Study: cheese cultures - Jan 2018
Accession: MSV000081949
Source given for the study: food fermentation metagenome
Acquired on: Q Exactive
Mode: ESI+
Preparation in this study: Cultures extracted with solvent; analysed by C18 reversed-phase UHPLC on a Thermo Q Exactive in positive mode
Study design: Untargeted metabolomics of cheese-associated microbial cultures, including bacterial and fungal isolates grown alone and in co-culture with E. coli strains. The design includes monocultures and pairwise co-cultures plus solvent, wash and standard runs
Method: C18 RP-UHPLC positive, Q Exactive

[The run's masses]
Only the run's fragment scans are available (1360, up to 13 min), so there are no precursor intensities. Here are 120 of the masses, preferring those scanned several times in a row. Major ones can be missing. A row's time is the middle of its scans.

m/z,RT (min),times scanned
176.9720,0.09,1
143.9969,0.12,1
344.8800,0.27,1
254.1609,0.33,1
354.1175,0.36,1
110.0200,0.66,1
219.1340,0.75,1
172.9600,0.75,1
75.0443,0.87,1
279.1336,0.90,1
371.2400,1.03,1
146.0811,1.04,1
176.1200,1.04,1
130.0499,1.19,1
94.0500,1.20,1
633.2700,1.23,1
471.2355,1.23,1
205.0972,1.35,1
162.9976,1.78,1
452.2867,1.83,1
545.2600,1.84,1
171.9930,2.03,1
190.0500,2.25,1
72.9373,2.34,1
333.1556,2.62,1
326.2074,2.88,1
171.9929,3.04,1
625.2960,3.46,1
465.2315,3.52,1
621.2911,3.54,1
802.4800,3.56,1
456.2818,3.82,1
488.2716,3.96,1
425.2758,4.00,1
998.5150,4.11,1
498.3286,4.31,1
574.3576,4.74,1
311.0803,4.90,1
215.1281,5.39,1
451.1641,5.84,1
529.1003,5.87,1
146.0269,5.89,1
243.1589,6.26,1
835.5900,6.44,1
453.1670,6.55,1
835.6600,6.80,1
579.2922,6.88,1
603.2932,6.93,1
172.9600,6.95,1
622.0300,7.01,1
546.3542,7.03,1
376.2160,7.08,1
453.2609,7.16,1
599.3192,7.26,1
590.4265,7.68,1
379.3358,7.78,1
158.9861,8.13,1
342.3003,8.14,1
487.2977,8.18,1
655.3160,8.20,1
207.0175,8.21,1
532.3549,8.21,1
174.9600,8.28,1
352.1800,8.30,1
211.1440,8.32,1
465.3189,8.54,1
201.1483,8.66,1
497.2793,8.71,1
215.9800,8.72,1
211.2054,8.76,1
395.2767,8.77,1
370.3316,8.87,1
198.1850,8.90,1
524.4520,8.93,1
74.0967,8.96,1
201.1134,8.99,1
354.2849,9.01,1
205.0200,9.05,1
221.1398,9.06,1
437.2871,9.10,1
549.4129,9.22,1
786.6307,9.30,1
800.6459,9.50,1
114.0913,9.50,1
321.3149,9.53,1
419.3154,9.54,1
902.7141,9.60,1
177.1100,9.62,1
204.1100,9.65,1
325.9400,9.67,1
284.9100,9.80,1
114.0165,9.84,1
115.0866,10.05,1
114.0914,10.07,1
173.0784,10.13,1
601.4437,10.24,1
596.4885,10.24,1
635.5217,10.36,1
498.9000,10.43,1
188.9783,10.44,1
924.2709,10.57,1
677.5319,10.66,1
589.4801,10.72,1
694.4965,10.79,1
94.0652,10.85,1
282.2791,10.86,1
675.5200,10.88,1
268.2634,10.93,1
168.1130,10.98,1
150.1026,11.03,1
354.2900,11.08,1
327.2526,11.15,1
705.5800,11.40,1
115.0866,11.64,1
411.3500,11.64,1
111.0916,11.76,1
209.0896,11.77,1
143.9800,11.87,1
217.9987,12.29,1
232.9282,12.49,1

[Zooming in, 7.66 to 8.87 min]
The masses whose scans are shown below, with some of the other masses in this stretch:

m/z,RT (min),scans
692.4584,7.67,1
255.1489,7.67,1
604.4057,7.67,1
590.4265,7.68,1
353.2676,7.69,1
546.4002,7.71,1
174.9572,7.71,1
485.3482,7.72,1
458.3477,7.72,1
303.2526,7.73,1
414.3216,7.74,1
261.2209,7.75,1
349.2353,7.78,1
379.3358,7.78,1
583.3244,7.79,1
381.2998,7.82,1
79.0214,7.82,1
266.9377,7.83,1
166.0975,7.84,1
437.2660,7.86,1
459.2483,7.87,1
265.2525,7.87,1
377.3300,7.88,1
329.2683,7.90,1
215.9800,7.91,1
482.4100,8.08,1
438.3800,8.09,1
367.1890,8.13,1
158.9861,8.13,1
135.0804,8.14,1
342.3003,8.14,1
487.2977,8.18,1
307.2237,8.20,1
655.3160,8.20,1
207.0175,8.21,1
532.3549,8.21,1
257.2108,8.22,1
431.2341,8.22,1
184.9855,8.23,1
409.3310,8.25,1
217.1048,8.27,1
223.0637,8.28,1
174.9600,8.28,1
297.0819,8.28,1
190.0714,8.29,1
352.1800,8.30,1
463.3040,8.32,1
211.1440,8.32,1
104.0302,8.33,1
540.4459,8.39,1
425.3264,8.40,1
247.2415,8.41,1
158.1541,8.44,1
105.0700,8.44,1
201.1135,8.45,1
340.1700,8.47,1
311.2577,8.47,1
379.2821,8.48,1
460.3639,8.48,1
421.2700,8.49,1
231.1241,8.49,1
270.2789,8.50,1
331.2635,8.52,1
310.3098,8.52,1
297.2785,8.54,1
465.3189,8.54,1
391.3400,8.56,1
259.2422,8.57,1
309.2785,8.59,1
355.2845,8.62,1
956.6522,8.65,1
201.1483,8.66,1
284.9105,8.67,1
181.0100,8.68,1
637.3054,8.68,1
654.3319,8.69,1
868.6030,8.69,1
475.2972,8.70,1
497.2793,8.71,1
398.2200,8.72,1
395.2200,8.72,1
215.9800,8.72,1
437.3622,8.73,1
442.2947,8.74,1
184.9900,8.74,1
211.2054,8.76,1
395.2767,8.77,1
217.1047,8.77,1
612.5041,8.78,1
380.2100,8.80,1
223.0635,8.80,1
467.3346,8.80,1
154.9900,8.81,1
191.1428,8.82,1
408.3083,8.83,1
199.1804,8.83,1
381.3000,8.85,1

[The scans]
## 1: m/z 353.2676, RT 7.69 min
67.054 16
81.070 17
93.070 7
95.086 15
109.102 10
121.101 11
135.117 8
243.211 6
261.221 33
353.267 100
Likely the lipid MG 18:3 (C21H36O4, [M+H]+). (p = 0.90).
Fragment ions: 67.054 C5H7+ | 81.070 C6H9+ | 93.070 C7H9+ | 95.086 C7H11+ | 109.102 C8H13+ | 121.101 C9H13+ | 135.117 C10H15+ | 243.211 C18H27+ | 261.221 C18H29O+ loss of C3H8O3 | 353.267 precursor

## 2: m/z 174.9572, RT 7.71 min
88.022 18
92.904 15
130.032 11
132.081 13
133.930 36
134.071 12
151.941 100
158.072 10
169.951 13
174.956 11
Likely inorganic or metal-containing ion. (p = 0.80)

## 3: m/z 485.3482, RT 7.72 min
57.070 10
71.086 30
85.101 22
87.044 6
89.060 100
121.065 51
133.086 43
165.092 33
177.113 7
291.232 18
[M+H]+ of C27H48O7; a weak lead is CCCCCCCCCc1ccc(OCCOCCOCCOCCOCCOCCO)cc1 or something close to it. (p = 0.53). Class: Phenol ethers.
Chance of each structure for C27H48O7 [M+H]+: CCCCCCCCCc1ccc(OCCOCCOCCOCCOCCOCCO)cc1, p=32% | CCCCCCC(C)(C)c1ccc(OCCOCCOCCOCCOCCOCCO)cc1, p=12% | CCC(C)CCC(CC)c1ccc(OCCOCCOCCOCCOCCOCCO)cc1, p=4% | none of these, p=52%
Fragment ions: 57.070 C4H9+ | 71.086 C5H11+ | 85.101 C6H13+ | 87.044 C4H7O2+ | 121.065 C8H9O+ | 165.092 C10H13O2+ | 291.232 C19H31O2+

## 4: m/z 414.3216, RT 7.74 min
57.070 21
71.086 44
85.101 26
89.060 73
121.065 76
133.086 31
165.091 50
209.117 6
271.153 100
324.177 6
[M+NH4]+ of C23H40O5; a weak lead is nonoxynol 4, CCCCCCCCCc1ccc(OCCOCCOCCOCCO)cc1 or something close to it. (p = 0.51).
Fragment ions: 57.070 C4H9+ | 71.086 C5H11+ | 85.101 C6H13+ | 121.065 C8H9O+ | 165.091 C10H13O2+ | 209.117 C12H17O3+ | 271.153 C14H23O5+

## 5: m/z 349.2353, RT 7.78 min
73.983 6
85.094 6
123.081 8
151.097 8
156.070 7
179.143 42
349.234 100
Low-mass fragments fit 151.097 C6H15O4+, 123.081 C8H11O+. Formula: undetermined. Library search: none.

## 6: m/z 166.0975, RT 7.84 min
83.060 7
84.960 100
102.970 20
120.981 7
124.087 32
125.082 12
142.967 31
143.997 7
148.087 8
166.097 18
Best ion formula, uncertain: C8H12N3O+. Much of the strong signal is not assigned to this ion.

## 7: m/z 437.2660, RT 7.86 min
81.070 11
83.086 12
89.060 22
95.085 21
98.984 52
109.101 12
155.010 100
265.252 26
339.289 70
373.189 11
[M+H]+ of C21H41O7P. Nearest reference: LPA 18:1; the fit is partial. Double-bond position and branching are not determined.
Fragment ions: 81.070 C6H9+ | 83.086 C6H11+ | 89.060 C4H9O2+ | 95.085 C7H11+ | 98.984 H4O4P+ | 109.101 C8H13+ | 155.010 C3H8O5P+ | 265.252 C18H33O+ | 339.289 C21H39O3+ loss of H3PO4

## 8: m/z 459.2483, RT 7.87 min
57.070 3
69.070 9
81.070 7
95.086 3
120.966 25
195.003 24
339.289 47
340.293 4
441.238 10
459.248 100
Appears at about the same time as scan 7, and the two masses fit one molecule, C21H41O7P, as [M+H]+ there and [M+Na]+ here. The ion is then C21H41NaO7P+.

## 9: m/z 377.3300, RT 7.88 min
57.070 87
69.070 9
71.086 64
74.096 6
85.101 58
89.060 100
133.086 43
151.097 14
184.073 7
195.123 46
Low-mass fragments fit 151.097 C6H15O4+, 133.086 C6H13O3+, 89.060 C4H9O2+, 85.101 C6H13+, 74.096 C4H12N+, 71.086 C5H11+, 69.070 C5H9+, 57.070 C4H9+. Commonly read as 133.086 (polyethylene glycol unit), 89.060 (polyethylene glycol unit), though other structures fit. Formula: undetermined. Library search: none.

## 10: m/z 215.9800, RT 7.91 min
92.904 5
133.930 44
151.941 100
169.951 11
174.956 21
Likely inorganic or metal-containing ion. (p = 0.80)

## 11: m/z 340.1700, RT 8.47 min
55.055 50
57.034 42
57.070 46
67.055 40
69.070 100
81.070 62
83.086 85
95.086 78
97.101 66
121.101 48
Ranked ion formulas (unconfirmed): C24H22NO+ 0.81. Assuming C24H22NO+: assigned product ions: 121.101 C9H13+, 97.101 C7H13+, 95.086 C7H11+, 83.086 C6H11+, 81.070 C6H9+, 69.070 C5H9+, 67.055 C5H7+, 57.070 C4H9+, 57.034 C3H5O+, 55.055 C4H7+. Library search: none.

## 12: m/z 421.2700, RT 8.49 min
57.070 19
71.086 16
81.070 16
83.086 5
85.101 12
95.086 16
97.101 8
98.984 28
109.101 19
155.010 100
Best ion formula, uncertain: C21H42O6P+. (p = 0.74). Class: Glycerophospholipids.
Chance of each structure for C21H41O6P [M+H]+: CPA(18:0/0:0), CCCCCCCCCCCCCCCCCC(=O)OCC1COP(=O)(O)O1, p=41% | none of these, p=59%
Fragment ions: 57.070 C4H9+ | 71.086 C5H11+ | 81.070 C6H9+ | 83.086 C6H11+ | 85.101 C6H13+ | 95.086 C7H11+ | 97.101 C7H13+ | 98.984 H4O4P+ | 109.101 C8H13+ | 155.010 C3H8O5P+

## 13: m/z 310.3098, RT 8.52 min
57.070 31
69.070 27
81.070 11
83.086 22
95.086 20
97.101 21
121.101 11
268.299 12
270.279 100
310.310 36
C20H40NO+; most likely C20H39NO as [M+H]+. No structure assigned. (p = 0.73).
Fragment ions: 57.070 C4H9+ | 69.070 C5H9+ | 81.070 C6H9+ | 83.086 C6H11+ | 95.086 C7H11+ | 97.101 C7H13+ | 121.101 C9H13+ | 268.299 C18H38N+ loss of C2H2O | 270.279 C17H36NO+ loss of C3H4 | 310.310 precursor

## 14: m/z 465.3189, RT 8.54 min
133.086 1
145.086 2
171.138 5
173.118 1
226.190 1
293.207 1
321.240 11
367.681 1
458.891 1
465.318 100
Low-mass fragments fit 173.118 C9H17O3+, 171.138 C10H19O2+, 145.086 C7H13O3+, 133.086 C6H13O3+. Ranked ion formulas (unconfirmed): C25H46NaO6+ 0.12. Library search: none.

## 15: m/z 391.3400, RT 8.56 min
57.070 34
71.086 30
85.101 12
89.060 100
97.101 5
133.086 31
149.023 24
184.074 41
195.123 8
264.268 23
Low-mass fragments fit 133.086 C6H13O3+, 97.101 C7H13+, 89.060 C4H9O2+, 85.101 C6H13+, 71.086 C5H11+, 57.070 C4H9+. Commonly read as 133.086 (polyethylene glycol unit), 89.060 (polyethylene glycol unit), though other structures fit. Formula: undetermined. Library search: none.

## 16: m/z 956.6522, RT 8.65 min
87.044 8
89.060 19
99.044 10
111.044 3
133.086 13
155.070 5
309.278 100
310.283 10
Best ion formula, uncertain: C48H94NO17+. (p = 0.66).
Fragment ions: 87.044 C4H7O2+ | 89.060 C4H9O2+ | 99.044 C5H7O2+ | 133.086 C6H13O3+ | 155.070 C8H11O3+ | 309.278 C20H37O2+

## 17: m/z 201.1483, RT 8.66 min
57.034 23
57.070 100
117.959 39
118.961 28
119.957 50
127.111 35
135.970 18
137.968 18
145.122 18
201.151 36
A weak lead: MG 8:0, C11H22O4, [M+H-H2O]+. (p = 0.57).
Fragment ions: 57.034 C3H5O+ | 57.070 C4H9+ | 127.111 C8H15O+ loss of C3H6O2 | 145.122 C8H17O2+ loss of C3H4O | 201.151 precursor

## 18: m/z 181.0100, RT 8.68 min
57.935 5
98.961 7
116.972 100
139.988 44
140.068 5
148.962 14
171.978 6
Likely inorganic or metal-containing ion. (p = 0.80)

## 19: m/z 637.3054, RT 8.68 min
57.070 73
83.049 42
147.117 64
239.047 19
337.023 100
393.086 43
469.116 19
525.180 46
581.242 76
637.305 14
Best ion formula, uncertain: C33H51O8P2+. (p = 0.66).
Chance of each structure for C33H50O8P2 [M+H]+: CC(C)(C)c1ccc(OP2(=O)OCC3(CO2)COP(=O)(Oc2ccc(C(C)(C)C)cc2C(C)(C)C)OC3)c(C(C)(C)C)c1, p=49% | none of these, p=51%
Fragment ions: 57.070 C4H9+ | 83.049 C5H7O+ | 147.117 C11H15+ | 239.047 C11H12O4P+ | 337.023 C11H15O8P2+ | 393.086 C15H23O8P2+ | 469.116 C21H27O8P2+ | 525.180 C25H35O8P2+ | 581.242 C29H43O8P2+ loss of C4H8 | 637.305 precursor

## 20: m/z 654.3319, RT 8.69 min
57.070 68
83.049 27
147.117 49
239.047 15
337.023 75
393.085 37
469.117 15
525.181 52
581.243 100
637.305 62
Best ion formula, uncertain: C33H54NO8P2+. (p = 0.79).
Chance of each structure for C33H50O8P2 [M+NH4]+: CC(C)(C)c1ccc(OP2(=O)OCC3(CO2)COP(=O)(Oc2ccc(C(C)(C)C)cc2C(C)(C)C)OC3)c(C(C)(C)C)c1, p=51% | none of these, p=49%
Fragment ions: 57.070 C4H9+ | 83.049 C5H7O+ | 147.117 C11H15+ | 239.047 C11H12O4P+ | 337.023 C11H15O8P2+ | 393.085 C15H23O8P2+ | 469.117 C21H27O8P2+ | 525.181 C25H35O8P2+ | 581.243 C29H43O8P2+ loss of C4H11N | 637.305 C33H51O8P2+ loss of NH3

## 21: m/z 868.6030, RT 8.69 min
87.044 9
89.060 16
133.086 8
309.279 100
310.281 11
Best ion formula, uncertain: C44H86NO15+. (p = 0.64).
Fragment ions: 87.044 C4H7O2+ | 89.060 C4H9O2+ | 133.086 C6H13O3+ | 309.279 C20H37O2+

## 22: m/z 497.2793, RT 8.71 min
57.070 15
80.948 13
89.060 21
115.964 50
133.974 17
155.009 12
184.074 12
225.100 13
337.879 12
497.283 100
Low-mass fragments fit 89.060 C4H9O2+, 57.070 C4H9+. Commonly read as 89.060 (polyethylene glycol unit), though other structures fit. Formula: undetermined. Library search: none.

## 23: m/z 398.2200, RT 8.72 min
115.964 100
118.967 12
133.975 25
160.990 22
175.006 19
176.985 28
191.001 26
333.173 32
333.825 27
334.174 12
Formula: undetermined. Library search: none.

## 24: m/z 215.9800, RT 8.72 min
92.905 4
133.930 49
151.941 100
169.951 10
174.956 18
Likely inorganic or metal-containing ion. (p = 0.80)

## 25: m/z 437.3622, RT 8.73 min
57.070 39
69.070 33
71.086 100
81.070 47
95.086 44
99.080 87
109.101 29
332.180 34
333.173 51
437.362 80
Best ion formula, uncertain: C27H49O4+.
Fragment ions: 57.070 C4H9+ | 69.070 C5H9+ | 71.086 C5H11+ | 81.070 C6H9+ | 95.086 C7H11+ | 99.080 C6H11O+ | 109.101 C8H13+ | 437.362 precursor

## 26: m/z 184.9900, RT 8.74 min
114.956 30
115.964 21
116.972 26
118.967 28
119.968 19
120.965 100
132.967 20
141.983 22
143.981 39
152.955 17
Likely inorganic or metal-containing ion. (p = 0.80)

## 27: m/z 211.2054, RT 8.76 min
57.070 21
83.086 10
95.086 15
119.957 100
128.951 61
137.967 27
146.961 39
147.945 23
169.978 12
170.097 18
Ion formula C14H27O+; adduct and structure open. This scan alone may not settle the call. Much of the strong signal is not assigned to this ion.

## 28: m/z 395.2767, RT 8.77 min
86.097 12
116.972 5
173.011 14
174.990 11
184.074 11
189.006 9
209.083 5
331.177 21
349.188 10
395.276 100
Low-mass fragments fit 86.097 C5H12N+. Formula: undetermined. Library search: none.

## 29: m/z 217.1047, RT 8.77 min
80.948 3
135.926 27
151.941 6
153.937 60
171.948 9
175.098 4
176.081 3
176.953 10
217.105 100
Likely inorganic or metal-containing ion. This scan alone may not settle the call. (p = 0.78)

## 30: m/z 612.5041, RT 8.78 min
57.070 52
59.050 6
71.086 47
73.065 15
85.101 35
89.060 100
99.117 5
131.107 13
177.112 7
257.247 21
[M+NH4]+ of C32H66O9; a weak lead is CCCCCCCCCCCCOCCOCCOCCOCCOCCOCCOCCOCCOCCCC or something close to it. (p = 0.62).
Fragment ions: 57.070 C4H9+ | 59.050 C3H7O+ | 71.086 C5H11+ | 73.065 C4H9O+ | 85.101 C6H13+ | 99.117 C7H15+ | 131.107 C7H15O2+ | 257.247 C16H33O2+

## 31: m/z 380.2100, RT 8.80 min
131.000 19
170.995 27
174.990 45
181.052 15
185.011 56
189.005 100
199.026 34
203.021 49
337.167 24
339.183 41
Likely metal adduct ion. (p = 0.87)

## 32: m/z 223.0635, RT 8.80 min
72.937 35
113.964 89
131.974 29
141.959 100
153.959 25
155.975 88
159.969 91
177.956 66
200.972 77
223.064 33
Likely inorganic or metal-containing ion. (p = 0.80)

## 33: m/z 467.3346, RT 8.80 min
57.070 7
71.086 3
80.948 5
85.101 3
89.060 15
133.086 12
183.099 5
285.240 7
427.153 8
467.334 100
Low-mass fragments fit 133.086 C6H13O3+, 89.060 C4H9O2+, 85.101 C6H13+, 71.086 C5H11+, 57.070 C4H9+. Commonly read as 133.086 (polyethylene glycol unit), 89.060 (polyethylene glycol unit), though other structures fit. Formula: undetermined. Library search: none.

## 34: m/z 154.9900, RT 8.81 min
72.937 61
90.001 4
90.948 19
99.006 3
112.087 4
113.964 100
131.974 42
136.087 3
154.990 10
Likely inorganic or metal-containing ion. (p = 0.80)

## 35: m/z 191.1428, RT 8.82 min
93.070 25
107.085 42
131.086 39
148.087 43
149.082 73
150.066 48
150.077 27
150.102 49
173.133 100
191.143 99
Ion formula C13H19O+; adduct and structure open. This scan alone may not settle the call.

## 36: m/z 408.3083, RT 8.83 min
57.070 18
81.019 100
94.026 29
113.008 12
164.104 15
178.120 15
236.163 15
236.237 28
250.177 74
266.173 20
Low-mass fragments fit 57.070 C4H9+. Formula: undetermined. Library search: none.

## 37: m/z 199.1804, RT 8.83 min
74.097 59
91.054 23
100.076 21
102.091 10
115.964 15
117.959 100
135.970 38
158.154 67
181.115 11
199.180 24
Ion formula C11H23N2O+; adduct and structure open. (p = 0.96). Class: Organic carbonic acids and derivatives.
Fragment ions: 74.097 C4H12N+ | 91.054 C7H7+ | 100.076 C5H10NO+ loss of C6H13N | 102.091 C5H12NO+ loss of C6H11N | 158.154 C9H20NO+ loss of C2H3N | 199.180 precursor

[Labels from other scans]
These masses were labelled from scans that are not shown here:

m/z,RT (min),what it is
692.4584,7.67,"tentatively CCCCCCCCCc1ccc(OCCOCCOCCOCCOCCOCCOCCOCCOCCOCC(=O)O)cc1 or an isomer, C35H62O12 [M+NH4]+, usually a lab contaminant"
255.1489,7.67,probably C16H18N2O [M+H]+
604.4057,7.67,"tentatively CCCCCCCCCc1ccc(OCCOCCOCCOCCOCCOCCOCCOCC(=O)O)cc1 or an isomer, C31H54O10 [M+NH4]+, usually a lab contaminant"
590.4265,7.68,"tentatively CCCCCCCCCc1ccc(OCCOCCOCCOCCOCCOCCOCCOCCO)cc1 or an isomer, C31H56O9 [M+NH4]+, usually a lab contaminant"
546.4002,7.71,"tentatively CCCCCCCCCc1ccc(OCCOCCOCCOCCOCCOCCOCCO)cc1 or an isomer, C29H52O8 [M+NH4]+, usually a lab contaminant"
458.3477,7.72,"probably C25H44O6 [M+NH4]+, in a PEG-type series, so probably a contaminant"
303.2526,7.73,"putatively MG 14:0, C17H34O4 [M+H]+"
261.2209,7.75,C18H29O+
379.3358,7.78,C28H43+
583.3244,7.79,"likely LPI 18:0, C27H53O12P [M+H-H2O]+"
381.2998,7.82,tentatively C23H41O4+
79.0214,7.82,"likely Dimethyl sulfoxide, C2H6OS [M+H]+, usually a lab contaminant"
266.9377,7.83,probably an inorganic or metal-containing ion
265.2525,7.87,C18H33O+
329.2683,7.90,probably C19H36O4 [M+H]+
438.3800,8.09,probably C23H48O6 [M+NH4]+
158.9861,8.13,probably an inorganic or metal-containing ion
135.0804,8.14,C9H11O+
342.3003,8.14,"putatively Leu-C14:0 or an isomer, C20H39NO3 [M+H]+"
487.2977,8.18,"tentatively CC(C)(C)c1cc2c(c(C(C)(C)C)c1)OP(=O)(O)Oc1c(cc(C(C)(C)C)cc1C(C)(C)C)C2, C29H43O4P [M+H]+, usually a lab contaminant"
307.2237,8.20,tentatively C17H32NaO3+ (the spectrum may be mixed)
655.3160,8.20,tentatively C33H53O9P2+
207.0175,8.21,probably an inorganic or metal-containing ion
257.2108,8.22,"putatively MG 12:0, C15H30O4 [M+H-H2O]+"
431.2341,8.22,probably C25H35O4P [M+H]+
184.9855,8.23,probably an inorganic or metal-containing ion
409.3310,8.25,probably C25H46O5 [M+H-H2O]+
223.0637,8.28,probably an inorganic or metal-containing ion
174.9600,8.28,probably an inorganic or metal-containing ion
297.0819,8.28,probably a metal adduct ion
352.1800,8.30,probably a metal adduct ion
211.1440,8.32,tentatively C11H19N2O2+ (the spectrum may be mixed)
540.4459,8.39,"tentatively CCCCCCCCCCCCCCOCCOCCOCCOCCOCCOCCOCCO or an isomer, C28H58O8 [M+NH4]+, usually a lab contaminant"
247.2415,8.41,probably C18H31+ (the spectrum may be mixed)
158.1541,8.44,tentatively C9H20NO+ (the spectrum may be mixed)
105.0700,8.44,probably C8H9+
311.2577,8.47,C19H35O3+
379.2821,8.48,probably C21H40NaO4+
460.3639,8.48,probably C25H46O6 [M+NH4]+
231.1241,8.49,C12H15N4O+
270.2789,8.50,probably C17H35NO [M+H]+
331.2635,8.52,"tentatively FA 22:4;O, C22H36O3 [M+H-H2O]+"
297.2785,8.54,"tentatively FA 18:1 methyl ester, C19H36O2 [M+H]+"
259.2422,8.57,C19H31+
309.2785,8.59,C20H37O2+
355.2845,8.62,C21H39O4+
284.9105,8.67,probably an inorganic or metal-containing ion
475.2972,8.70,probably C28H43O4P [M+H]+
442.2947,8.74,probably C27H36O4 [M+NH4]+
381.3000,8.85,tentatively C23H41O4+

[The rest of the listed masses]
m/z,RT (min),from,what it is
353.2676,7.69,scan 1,"likely MG 18:3, C21H36O4 [M+H]+"
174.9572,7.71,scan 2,probably an inorganic or metal-containing ion
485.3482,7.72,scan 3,"tentatively CCCCCCCCCc1ccc(OCCOCCOCCOCCOCCOCCO)cc1 or an isomer, C27H48O7 [M+H]+, usually a lab contaminant"
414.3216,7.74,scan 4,"tentatively nonoxynol 4 or an isomer, C23H40O5 [M+NH4]+, usually a lab contaminant"
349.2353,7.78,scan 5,no label
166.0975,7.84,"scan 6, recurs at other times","tentatively C8H12N3O+ (the spectrum may be mixed) (perhaps background, or a peak's tail)"
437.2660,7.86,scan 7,"tentatively LPA 18:1 or an isomer, C21H41O7P [M+H]+"
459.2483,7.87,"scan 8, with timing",probably [M+Na]+ of the molecule that gives 437.2660 (tentatively LPA 18:1 or an isomer)
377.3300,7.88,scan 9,no label
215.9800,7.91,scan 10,probably an inorganic or metal-containing ion
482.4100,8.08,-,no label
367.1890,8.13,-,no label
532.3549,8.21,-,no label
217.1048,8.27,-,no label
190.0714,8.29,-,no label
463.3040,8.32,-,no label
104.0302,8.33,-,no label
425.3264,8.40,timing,probably [M+H-H2O]+ of the molecule that gives 460.3639 (C25H46O6)
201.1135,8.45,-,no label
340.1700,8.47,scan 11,no label
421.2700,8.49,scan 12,tentatively C21H42O6P+
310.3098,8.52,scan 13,probably C20H39NO [M+H]+
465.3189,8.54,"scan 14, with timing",probably [M+Na]+ of the molecule that gives 460.3639 (C25H46O6)
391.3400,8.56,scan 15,no label
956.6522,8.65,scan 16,tentatively C48H94NO17+
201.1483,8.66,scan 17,"tentatively MG 8:0, C11H22O4 [M+H-H2O]+"
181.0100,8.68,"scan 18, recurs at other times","probably an inorganic or metal-containing ion (perhaps background, or a peak's tail)"
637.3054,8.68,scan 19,tentatively C33H51O8P2+
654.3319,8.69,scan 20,tentatively C33H54NO8P2+
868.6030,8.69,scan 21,tentatively C44H86NO15+
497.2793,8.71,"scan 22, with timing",probably [M+Na]+ of the molecule that gives 475.2972 (C28H43O4P)
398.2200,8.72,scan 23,no label
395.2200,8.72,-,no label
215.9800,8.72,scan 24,probably an inorganic or metal-containing ion
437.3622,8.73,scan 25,tentatively C27H49O4+
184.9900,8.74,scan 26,probably an inorganic or metal-containing ion
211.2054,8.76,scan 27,probably C14H27O+ (the spectrum may be mixed)
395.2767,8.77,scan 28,no label
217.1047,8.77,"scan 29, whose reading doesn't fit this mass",no label
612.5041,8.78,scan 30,"tentatively CCCCCCCCCCCCOCCOCCOCCOCCOCCOCCOCCOCCOCCCC or an isomer, C32H66O9 [M+NH4]+, usually a lab contaminant"
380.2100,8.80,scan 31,probably a metal adduct ion
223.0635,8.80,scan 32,probably an inorganic or metal-containing ion
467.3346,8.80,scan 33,no label
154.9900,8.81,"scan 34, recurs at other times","probably an inorganic or metal-containing ion (perhaps background, or a peak's tail)"
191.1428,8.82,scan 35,probably C13H19O+
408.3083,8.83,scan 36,no label
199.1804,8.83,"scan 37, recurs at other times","C11H23N2O+ (perhaps background, or a peak's tail)"

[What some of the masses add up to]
- At 7.86 min, 2 masses probably come from one molecule, tentatively LPA 18:1 or an isomer (C21H41O7P): 437.2660 [M+H]+ and 459.2483 [M+Na]+.
- At 8.48 min, 3 masses probably come from one molecule, C25H46O6: 460.3639 [M+NH4]+, 465.3189 [M+Na]+ and 425.3264 [M+H-H2O]+.
- At 8.70 min, 2 masses probably come from one molecule, C28H43O4P: 475.2972 [M+H]+ and 497.2793 [M+Na]+.